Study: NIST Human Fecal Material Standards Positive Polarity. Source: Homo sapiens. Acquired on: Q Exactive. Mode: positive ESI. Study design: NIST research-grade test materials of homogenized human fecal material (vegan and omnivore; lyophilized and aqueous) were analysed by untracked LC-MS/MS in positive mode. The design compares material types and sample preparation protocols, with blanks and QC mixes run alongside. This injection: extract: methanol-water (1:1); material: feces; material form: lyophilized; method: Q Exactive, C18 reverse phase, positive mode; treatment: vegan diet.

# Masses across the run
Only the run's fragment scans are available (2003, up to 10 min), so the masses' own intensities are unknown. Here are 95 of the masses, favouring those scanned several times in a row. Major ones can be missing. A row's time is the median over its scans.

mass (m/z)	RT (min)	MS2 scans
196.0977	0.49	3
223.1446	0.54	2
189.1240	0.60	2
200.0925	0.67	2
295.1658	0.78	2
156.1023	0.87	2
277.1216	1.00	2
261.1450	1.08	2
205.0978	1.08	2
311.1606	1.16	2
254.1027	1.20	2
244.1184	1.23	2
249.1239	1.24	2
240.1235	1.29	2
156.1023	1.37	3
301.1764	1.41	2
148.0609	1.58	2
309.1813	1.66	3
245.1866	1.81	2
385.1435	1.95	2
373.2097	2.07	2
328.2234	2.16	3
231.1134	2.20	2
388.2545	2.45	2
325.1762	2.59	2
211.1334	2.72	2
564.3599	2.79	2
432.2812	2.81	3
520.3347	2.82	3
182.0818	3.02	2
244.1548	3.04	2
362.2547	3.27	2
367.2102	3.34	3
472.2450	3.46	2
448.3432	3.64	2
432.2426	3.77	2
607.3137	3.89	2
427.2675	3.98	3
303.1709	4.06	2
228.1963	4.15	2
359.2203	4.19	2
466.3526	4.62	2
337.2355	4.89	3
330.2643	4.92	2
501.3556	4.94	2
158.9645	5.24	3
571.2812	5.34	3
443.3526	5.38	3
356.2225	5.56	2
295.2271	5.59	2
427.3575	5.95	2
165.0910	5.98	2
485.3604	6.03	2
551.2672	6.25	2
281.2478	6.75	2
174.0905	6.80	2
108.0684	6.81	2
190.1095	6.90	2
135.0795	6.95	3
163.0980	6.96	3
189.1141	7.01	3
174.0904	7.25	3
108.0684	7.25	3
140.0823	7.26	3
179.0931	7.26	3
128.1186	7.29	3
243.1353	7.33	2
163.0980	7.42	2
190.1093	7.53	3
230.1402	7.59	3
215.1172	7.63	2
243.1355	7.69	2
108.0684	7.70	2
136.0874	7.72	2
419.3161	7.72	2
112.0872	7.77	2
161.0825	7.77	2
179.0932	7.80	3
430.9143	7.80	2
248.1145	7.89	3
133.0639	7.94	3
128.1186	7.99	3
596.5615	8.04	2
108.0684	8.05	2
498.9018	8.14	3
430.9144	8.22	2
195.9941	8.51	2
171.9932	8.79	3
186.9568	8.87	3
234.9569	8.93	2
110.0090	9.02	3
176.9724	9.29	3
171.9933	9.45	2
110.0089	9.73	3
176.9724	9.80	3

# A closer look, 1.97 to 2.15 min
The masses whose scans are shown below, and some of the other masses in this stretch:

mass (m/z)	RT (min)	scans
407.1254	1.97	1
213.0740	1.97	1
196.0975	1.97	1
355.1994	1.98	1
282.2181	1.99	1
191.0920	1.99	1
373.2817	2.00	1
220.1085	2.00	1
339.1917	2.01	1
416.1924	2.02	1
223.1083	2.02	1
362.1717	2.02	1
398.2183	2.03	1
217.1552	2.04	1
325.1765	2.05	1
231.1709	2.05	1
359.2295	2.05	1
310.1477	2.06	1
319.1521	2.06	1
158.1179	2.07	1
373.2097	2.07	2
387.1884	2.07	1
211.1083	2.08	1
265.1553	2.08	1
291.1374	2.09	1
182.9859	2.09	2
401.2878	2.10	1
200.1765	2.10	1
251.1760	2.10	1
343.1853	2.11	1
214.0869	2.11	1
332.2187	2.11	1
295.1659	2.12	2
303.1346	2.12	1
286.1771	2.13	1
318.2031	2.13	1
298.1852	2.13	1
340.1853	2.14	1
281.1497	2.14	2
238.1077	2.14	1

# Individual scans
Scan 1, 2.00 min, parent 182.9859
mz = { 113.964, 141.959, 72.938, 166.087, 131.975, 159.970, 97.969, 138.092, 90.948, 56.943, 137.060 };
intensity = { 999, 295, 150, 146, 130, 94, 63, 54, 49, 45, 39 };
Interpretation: Likely inorganic or metal-containing ion. Confidence 0.80.

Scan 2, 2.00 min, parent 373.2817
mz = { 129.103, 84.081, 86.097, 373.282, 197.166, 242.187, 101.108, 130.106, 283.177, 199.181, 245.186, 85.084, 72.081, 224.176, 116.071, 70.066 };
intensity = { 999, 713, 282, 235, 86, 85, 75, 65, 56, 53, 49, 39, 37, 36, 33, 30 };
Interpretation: Tentatively Lys-Ile-Leu, CCC(C)C(NC(=O)C(N)CCCCN)C(=O)NC(CC(C)C)C(=O)O or a related isomer (C18H36N4O4, [M+H]+). Confidence 0.52.
Assigned peaks:
m/z 84.081 C5H10N+
m/z 86.097 C5H12N+
m/z 101.108 C5H13N2+
m/z 129.103 C6H13N2O+
m/z 197.166 C11H21N2O+
m/z 199.181 C11H23N2O+
m/z 242.187 C12H24N3O2+
m/z 245.186 C12H25N2O3+
m/z 373.282 precursor

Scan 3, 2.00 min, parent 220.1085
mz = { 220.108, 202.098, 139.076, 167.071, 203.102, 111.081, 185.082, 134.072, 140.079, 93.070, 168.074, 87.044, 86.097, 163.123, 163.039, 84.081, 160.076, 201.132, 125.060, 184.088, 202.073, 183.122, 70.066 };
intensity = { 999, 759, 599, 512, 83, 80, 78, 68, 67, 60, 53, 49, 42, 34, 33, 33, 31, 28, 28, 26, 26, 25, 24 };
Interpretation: Ion formula probably C11H14N3O2+. The call may need more than this one scan. Confidence 0.79.
Assigned peaks:
m/z 84.081 C5H10N+
m/z 87.044 C4H7O2+
m/z 93.070 C7H9+
m/z 111.081 C7H11O+
m/z 134.072 C7H8N3+
m/z 139.076 C8H11O2+
m/z 160.076 C10H10NO+
m/z 202.098 C11H12N3O+
m/z 220.108 precursor

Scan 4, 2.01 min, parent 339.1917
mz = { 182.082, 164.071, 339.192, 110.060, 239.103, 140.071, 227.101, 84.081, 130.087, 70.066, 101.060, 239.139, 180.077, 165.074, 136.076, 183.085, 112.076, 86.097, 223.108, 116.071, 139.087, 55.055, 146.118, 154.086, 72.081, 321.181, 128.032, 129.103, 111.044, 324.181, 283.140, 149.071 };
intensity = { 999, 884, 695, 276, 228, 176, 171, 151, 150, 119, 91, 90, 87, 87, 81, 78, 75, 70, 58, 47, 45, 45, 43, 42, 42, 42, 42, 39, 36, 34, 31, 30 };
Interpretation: Ion formula probably C17H27N2O5+. A better scan would help confirm this. Confidence 0.74.
Assigned peaks:
m/z 55.055 C4H7+
m/z 70.066 C4H8N+
m/z 72.081 C4H10N+
m/z 84.081 C5H10N+
m/z 86.097 C5H12N+
m/z 101.060 C5H9O2+
m/z 110.060 C6H8NO+
m/z 112.076 C6H10NO+
m/z 116.071 C5H10NO2+
m/z 130.087 C6H12NO2+
m/z 136.076 C8H10NO+
m/z 139.087 C7H11N2O+
m/z 140.071 C7H10NO2+
m/z 146.118 C7H16NO2+
m/z 154.086 C8H12NO2+
m/z 164.071 C9H10NO2+
m/z 182.082 C9H12NO3+
m/z 223.108 C11H15N2O3+
m/z 239.103 C11H15N2O4+
m/z 239.139 C12H19N2O3+
m/z 321.181 C17H25N2O4+
m/z 339.192 precursor

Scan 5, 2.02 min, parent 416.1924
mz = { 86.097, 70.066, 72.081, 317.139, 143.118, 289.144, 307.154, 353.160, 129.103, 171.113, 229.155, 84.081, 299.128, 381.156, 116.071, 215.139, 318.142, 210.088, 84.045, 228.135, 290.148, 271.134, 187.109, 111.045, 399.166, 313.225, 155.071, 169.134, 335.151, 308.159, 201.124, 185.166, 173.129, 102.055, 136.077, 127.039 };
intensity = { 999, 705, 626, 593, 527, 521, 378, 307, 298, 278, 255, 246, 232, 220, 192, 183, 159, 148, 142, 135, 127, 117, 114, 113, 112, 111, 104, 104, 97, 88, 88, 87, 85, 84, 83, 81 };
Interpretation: Ion formula probably C20H26N5O5+. The call may need more than this one scan. Confidence 0.60.
Assigned peaks:
m/z 70.066 C4H8N+
m/z 72.081 C4H10N+
m/z 84.045 C4H6NO+
m/z 84.081 C5H10N+
m/z 86.097 C5H12N+
m/z 102.055 C4H8NO2+
m/z 111.045 C6H7O2+
m/z 116.071 C5H10NO2+
m/z 127.039 C6H7O3+
m/z 129.103 C6H13N2O+
m/z 136.077 C8H10NO+
m/z 143.118 C7H15N2O+
m/z 155.071 C8H11O3+
m/z 169.134 C9H17N2O+
m/z 171.113 C8H15N2O2+
m/z 173.129 C8H17N2O2+
m/z 185.166 C10H21N2O+
m/z 187.109 C8H15N2O3+
m/z 201.124 C9H17N2O3+
m/z 210.088 C9H12N3O3+
m/z 215.139 C10H19N2O3+
m/z 228.135 C10H18N3O3+
m/z 229.155 C11H21N2O3+
m/z 271.134 C17H19O3+
m/z 289.144 C17H21O4+
m/z 307.154 C17H23O5+
m/z 335.151 C19H19N4O2+
m/z 381.156 C20H21N4O4+
m/z 399.166 C20H23N4O5+
Ranked candidates for C20H25N5O5 [M+H]+:
NC(=O)CC(NC(=O)C1CCCN1)C(=O)NC(Cc1c[nH]c2ccccc12)C(=O)O (0.35)
none of these (0.65)

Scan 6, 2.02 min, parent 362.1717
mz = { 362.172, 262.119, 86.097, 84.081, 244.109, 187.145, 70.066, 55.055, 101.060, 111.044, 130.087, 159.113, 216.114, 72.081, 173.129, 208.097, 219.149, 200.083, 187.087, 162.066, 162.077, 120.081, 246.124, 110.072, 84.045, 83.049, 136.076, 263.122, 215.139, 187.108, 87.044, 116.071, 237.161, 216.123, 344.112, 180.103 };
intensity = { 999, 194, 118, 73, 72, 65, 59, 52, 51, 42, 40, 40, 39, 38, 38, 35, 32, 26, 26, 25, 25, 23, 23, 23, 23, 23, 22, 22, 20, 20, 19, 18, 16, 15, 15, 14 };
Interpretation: Ion formula probably C18H24N3O5+. The call may need more than this one scan. Confidence 0.55.
Assigned peaks:
m/z 55.055 C4H7+
m/z 70.066 C4H8N+
m/z 72.081 C4H10N+
m/z 83.049 C5H7O+
m/z 84.045 C4H6NO+
m/z 84.081 C5H10N+
m/z 86.097 C5H12N+
m/z 87.044 C4H7O2+
m/z 101.060 C5H9O2+
m/z 110.072 C5H8N3+
m/z 111.044 C6H7O2+
m/z 116.071 C5H10NO2+
m/z 120.081 C8H10N+
m/z 130.087 C6H12NO2+
m/z 136.076 C8H10NO+
m/z 159.113 C7H15N2O2+
m/z 162.066 C8H8N3O+
m/z 162.077 C6H12NO4+
m/z 173.129 C8H17N2O2+
m/z 180.103 C10H14NO2+
m/z 187.087 C11H11N2O+
m/z 187.108 C8H15N2O3+
m/z 187.145 C9H19N2O2+
m/z 200.083 C11H10N3O+
m/z 208.097 C11H14NO3+
m/z 215.139 C10H19N2O3+
m/z 216.114 C12H14N3O+
m/z 216.123 C10H18NO4+
m/z 219.149 C13H19N2O+
m/z 237.161 C13H21N2O2+
m/z 244.109 C13H14N3O2+
m/z 246.124 C13H16N3O2+
m/z 262.119 C13H16N3O3+
m/z 362.172 precursor

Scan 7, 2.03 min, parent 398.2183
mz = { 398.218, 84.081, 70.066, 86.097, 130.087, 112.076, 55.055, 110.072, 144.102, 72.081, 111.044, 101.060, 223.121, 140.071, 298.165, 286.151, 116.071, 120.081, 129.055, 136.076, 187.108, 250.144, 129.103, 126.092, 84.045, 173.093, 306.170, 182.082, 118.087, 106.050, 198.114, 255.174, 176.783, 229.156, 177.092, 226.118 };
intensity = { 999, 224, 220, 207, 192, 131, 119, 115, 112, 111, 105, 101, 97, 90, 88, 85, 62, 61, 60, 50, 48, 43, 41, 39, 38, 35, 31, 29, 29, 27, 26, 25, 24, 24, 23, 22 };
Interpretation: Formula candidates: C20H32NO7+ 0.68. Assuming C20H32NO7+: assigned product ions: 306.170 C17H24NO4+, 298.165 C15H24NO5+, 255.174 C18H23O+, 250.144 C14H20NO3+, 182.082 C9H12NO3+, 177.092 C11H13O2+, 129.055 C6H9O3+, 111.044 C6H7O2+, 101.060 C5H9O2+, 55.055 C4H7+. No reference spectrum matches.

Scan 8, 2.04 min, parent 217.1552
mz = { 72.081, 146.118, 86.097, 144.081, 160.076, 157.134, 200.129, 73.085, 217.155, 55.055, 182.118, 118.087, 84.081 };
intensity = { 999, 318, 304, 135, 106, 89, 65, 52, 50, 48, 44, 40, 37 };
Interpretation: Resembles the [M+H]+ spectrum of ValylIsoleucine (CCC(C)C(NC(=O)C(N)C(C)C)C(=O)O, m/z 231.1703); the precursor differs by -CH2. Ion C10H21N2O3+, neutral C10H20N2O3. The scaffold is a hypothesis.
Assigned peaks:
m/z 55.055 C4H7+
m/z 72.081 C4H10N+
m/z 84.081 C5H10N+
m/z 86.097 C5H12N+
m/z 118.087 C5H12NO2+
m/z 217.155 precursor

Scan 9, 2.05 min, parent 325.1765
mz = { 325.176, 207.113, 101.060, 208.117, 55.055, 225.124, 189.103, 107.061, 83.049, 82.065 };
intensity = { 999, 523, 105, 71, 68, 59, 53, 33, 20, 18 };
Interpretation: Formula candidates: C16H25N2O5+ 0.87. Top candidate: [M+H]+ of C16H24N2O5. Assuming C16H25N2O5+: fragment formulas: 225.124 C11H17N2O3+, 207.113 C11H15N2O2+, 189.103 C11H13N2O+, 107.061 C6H7N2+, 101.060 C5H9O2+, 55.055 C4H7+. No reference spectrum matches.

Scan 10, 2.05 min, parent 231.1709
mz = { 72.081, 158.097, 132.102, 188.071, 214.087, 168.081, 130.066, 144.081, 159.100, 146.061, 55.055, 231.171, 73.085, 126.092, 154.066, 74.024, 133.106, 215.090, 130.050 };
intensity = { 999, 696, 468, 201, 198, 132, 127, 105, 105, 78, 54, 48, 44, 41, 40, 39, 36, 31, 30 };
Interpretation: Likely formula C11H22N2O3 ([M+H]+, ion C11H23N2O3+).

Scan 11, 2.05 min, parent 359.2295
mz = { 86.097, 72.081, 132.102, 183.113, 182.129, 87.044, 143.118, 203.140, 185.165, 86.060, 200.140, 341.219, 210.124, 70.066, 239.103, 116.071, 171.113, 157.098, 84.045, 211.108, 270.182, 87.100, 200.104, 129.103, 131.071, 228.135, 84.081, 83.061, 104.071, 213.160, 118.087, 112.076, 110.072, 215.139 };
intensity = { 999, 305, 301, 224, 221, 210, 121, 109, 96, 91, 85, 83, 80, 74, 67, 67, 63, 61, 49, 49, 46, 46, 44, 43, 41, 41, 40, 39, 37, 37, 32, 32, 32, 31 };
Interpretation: Tentatively Gln-Val-Leu, CC(C)CC(NC(=O)C(NC(=O)C(N)CCC(N)=O)C(C)C)C(=O)O or a related isomer (C16H30N4O5, [M+H]+). Confidence 0.51.
Assigned peaks:
m/z 70.066 C4H8N+
m/z 72.081 C4H10N+
m/z 84.045 C4H6NO+
m/z 86.060 C4H8NO+
m/z 86.097 C5H12N+
m/z 87.044 C4H7O2+
m/z 116.071 C5H10NO2+
m/z 129.103 C6H13N2O+
m/z 131.071 C6H11O3+
m/z 132.102 C6H14NO2+
m/z 143.118 C7H15N2O+
m/z 157.098 C7H13N2O2+
m/z 171.113 C8H15N2O2+
m/z 182.129 C9H16N3O+
m/z 183.113 C9H15N2O2+
m/z 185.165 C10H21N2O+
m/z 200.104 C8H14N3O3+
m/z 200.140 C9H18N3O2+
m/z 203.140 C9H19N2O3+
m/z 210.124 C10H16N3O2+
m/z 211.108 C10H15N2O3+
m/z 228.135 C10H18N3O3+
m/z 270.182 C13H24N3O3+
m/z 341.219 C16H29N4O4+
Ranked candidates for C16H30N4O5 [M+H]+:
Gln-Val-Leu, CC(C)CC(NC(=O)C(NC(=O)C(N)CCC(N)=O)C(C)C)C(=O)O (0.33)
Gln-Val-Ile, CCC(C)C(NC(=O)C(NC(=O)C(N)CCC(N)=O)C(C)C)C(=O)O (0.12)
none of these (0.55)

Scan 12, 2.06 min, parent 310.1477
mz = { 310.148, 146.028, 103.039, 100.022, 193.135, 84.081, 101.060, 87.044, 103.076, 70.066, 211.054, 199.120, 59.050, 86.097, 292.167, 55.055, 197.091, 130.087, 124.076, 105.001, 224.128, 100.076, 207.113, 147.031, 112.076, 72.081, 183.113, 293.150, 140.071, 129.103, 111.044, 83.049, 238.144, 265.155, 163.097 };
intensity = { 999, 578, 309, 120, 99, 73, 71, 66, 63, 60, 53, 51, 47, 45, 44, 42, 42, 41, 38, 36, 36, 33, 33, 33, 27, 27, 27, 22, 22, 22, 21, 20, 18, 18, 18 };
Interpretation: Formula candidates: C16H24NO3S+ 0.70. Top candidate: [M+H]+ of C16H23NO3S. Assuming C16H24NO3S+: assigned product ions: 224.128 C12H18NO3+, 146.028 C5H8NO2S+, 130.087 C6H12NO2+, 124.076 C7H10NO+, 112.076 C6H10NO+, 105.001 C3H5O2S+, 103.076 C5H11O2+, 103.039 C4H7O3+, 101.060 C5H9O2+, 100.076 C5H10NO+, 100.022 C4H6NS+, 87.044 C4H7O2+, 86.097 C5H12N+, 84.081 C5H10N+, 72.081 C4H10N+, 70.066 C4H8N+, 59.050 C3H7O+, 55.055 C4H7+. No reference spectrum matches.

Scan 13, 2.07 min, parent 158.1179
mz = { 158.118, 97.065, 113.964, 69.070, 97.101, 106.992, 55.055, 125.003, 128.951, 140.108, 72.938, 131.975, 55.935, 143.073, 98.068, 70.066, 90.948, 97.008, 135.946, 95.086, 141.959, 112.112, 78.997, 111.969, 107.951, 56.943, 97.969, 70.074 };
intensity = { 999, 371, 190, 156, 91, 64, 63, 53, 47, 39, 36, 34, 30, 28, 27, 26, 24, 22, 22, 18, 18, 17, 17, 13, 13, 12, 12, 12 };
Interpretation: Likely formula C8H15NO2 ([M+H]+, ion C8H16NO2+). Confidence 0.83.
Assigned peaks:
m/z 55.055 C4H7+
m/z 69.070 C5H9+
m/z 70.066 C4H8N+
m/z 95.086 C7H11+
m/z 97.065 C6H9O+
m/z 97.101 C7H13+
m/z 112.112 C7H14N+
m/z 140.108 C8H14NO+
m/z 158.118 precursor

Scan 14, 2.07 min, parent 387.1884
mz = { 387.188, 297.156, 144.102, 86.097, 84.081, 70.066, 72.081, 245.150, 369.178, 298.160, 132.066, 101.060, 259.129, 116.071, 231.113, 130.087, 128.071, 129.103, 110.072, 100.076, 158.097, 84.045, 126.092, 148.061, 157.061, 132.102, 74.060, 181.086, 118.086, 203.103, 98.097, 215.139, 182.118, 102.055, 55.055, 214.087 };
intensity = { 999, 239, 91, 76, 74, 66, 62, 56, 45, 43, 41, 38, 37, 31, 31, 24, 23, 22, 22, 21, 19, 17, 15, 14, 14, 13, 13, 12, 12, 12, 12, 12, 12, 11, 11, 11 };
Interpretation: Ion formula probably C16H27N4O7+. Confidence 0.81.
Assigned peaks:
m/z 55.055 C4H7+
m/z 70.066 C4H8N+
m/z 72.081 C4H10N+
m/z 74.060 C3H8NO+
m/z 84.045 C4H6NO+
m/z 84.081 C5H10N+
m/z 86.097 C5H12N+
m/z 98.097 C6H12N+
m/z 100.076 C5H10NO+
m/z 101.060 C5H9O2+
m/z 102.055 C4H8NO2+
m/z 110.072 C5H8N3+
m/z 116.071 C5H10NO2+
m/z 118.086 C5H12NO2+
m/z 126.092 C7H12NO+
m/z 128.071 C6H10NO2+
m/z 129.103 C6H13N2O+
m/z 130.087 C6H12NO2+
m/z 132.066 C5H10NO3+
m/z 132.102 C6H14NO2+
m/z 144.102 C7H14NO2+
m/z 148.061 C5H10NO4+
m/z 157.061 C6H9N2O3+
m/z 158.097 C11H12N+
m/z 181.086 C10H13O3+
m/z 182.118 C10H16NO2+
m/z 203.103 C8H15N2O4+
m/z 214.087 C13H12NO2+
m/z 215.139 C10H19N2O3+
m/z 231.113 C13H15N2O2+
m/z 245.150 C11H21N2O4+
m/z 259.129 C11H19N2O5+
m/z 297.156 C13H21N4O4+
m/z 369.178 C16H25N4O6+
m/z 387.188 precursor

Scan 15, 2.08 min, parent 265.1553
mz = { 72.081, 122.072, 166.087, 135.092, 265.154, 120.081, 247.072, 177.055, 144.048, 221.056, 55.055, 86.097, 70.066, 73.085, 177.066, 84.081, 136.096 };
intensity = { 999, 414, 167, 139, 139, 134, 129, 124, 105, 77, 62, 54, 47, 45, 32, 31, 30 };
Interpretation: Likely Valylphenylalanine, CC(C)C(N)C(=O)NC(Cc1ccccc1)C(=O)O or a close isomer (C14H20N2O3, [M+H]+). Confidence 0.76.
Assigned peaks:
m/z 55.055 C4H7+
m/z 70.066 C4H8N+
m/z 72.081 C4H10N+
m/z 86.097 C5H12N+
m/z 120.081 C8H10N+
m/z 135.092 C8H11N2+
m/z 166.087 C9H12NO2+
m/z 177.055 C10H9O3+
m/z 265.154 precursor

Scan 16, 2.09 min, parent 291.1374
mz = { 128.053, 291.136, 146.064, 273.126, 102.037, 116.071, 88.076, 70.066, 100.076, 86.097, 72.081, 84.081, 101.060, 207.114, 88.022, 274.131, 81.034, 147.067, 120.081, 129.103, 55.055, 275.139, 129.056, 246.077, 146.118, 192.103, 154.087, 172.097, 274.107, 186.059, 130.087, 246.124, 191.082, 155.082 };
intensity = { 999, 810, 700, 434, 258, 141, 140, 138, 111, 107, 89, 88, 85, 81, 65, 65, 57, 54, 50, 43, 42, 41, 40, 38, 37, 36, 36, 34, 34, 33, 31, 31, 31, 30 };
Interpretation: Neutral losses: H2O to 273.126. Small ions: 120.081 C8H10N+, 116.071 C5H10NO2+, 101.060 C5H9O2+, 100.076 C5H10NO+, 88.076 C4H10NO+, 86.097 C5H12N+, 84.081 C5H10N+, 81.034 C5H5O+, 72.081 C4H10N+, 70.066 C4H8N+. No formula scored well. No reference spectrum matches.

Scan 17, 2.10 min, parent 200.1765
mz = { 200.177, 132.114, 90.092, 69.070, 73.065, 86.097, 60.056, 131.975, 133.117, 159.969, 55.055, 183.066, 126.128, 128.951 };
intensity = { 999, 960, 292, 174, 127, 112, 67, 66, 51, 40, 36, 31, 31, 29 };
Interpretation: Likely formula C10H21N3O ([M+H]+, ion C10H22N3O+). Confidence 0.74.
Assigned peaks:
m/z 69.070 C5H9+
m/z 73.065 C4H9O+
m/z 86.097 C5H12N+
m/z 90.092 C4H12NO+
m/z 132.114 C5H14N3O+
m/z 200.177 precursor
Ranked candidates for C10H21N3O [M+H]+:
CC(C)=CCN(CCCCO)C(=N)N (in silico) (0.12)
none of these (0.88)

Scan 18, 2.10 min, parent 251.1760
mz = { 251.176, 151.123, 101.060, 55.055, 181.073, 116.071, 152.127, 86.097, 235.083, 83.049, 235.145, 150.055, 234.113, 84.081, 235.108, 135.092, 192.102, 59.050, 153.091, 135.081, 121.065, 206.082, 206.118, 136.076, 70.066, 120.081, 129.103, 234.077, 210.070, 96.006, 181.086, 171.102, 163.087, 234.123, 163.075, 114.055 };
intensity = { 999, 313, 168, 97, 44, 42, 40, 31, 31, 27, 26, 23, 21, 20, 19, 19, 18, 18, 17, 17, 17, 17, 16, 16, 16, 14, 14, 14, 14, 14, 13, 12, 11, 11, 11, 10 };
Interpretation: Ion formula probably C14H23N2O2+. Confidence 0.77.
Assigned peaks:
m/z 55.055 C4H7+
m/z 59.050 C3H7O+
m/z 70.066 C4H8N+
m/z 83.049 C5H7O+
m/z 84.081 C5H10N+
m/z 86.097 C5H12N+
m/z 101.060 C5H9O2+
m/z 116.071 C5H10NO2+
m/z 120.081 C8H10N+
m/z 121.065 C8H9O+
m/z 129.103 C6H13N2O+
m/z 135.081 C9H11O+
m/z 135.092 C8H11N2+
m/z 136.076 C8H10NO+
m/z 150.055 C8H8NO2+
m/z 151.123 C9H15N2+
m/z 153.091 C9H13O2+
m/z 192.102 C11H14NO2+
m/z 206.118 C12H16NO2+
m/z 235.145 C13H19N2O2+
m/z 251.176 precursor

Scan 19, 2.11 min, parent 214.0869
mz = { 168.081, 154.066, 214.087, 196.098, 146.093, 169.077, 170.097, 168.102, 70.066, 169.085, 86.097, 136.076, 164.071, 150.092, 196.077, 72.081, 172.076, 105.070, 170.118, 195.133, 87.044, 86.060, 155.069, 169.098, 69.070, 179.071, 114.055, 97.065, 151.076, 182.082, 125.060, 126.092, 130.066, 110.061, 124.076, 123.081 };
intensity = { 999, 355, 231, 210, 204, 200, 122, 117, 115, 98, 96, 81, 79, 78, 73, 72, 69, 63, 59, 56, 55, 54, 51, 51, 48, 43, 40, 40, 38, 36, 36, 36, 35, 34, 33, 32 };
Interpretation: Ion formula probably C13H12NO2+. Confidence 0.55.
Assigned peaks:
m/z 87.044 C4H7O2+
m/z 105.070 C8H9+
m/z 114.055 C5H8NO2+
m/z 154.066 C11H8N+
m/z 164.071 C9H10NO2+
m/z 168.081 C12H10N+
m/z 170.097 C12H12N+
m/z 172.076 C11H10NO+
m/z 196.077 C13H10NO+
m/z 214.087 precursor

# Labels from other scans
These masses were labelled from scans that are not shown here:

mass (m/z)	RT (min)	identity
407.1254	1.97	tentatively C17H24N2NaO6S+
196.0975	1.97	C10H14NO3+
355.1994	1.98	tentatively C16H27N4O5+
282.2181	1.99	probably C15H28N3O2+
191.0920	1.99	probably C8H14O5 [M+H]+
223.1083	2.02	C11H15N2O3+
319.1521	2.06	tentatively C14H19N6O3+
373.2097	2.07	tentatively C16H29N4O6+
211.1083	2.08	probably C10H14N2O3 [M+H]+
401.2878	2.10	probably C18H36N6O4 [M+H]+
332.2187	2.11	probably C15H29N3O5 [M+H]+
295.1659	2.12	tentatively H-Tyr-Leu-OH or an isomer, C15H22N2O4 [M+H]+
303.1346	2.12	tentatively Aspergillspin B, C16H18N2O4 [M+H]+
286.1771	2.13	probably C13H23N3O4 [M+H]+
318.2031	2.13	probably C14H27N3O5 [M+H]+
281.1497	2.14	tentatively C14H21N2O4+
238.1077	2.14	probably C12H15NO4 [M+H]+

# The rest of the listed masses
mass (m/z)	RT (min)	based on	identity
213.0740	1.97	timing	probably [M+Na]+ of the molecule that gives 191.0920 (C8H14O5)
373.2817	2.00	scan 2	tentatively Lys-Ile-Leu or an isomer, C18H36N4O4 [M+H]+
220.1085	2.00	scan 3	tentatively C11H14N3O2+
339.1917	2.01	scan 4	tentatively C17H27N2O5+
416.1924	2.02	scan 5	tentatively C20H26N5O5+
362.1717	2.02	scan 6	tentatively C18H24N3O5+
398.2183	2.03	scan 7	not assigned
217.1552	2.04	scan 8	probably C10H20N2O3 [M+H]+
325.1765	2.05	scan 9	not assigned
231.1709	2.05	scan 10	probably C11H22N2O3 [M+H]+
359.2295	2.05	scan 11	tentatively Gln-Val-Leu or an isomer, C16H30N4O5 [M+H]+
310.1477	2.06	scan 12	not assigned
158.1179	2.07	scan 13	probably C8H15NO2 [M+H]+
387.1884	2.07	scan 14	tentatively C16H27N4O7+
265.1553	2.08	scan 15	likely Valylphenylalanine or an isomer, C14H20N2O3 [M+H]+
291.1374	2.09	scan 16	not assigned
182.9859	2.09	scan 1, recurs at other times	probably an inorganic or metal-containing ion (perhaps background, or a peak's tail)
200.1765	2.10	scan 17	probably C10H21N3O [M+H]+
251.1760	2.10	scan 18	tentatively C14H23N2O2+
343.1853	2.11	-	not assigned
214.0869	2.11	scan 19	tentatively C13H12NO2+
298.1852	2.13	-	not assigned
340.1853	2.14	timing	probably [M+Na]+ of the molecule that gives 318.2031 (C14H27N3O5)

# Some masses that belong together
- At 1.99 min, 2 masses probably come from one molecule, C8H14O5: 191.0920 [M+H]+ and 213.0740 [M+Na]+.
- At 2.13 min, 2 masses probably come from one molecule, C14H27N3O5: 318.2031 [M+H]+ and 340.1853 [M+Na]+.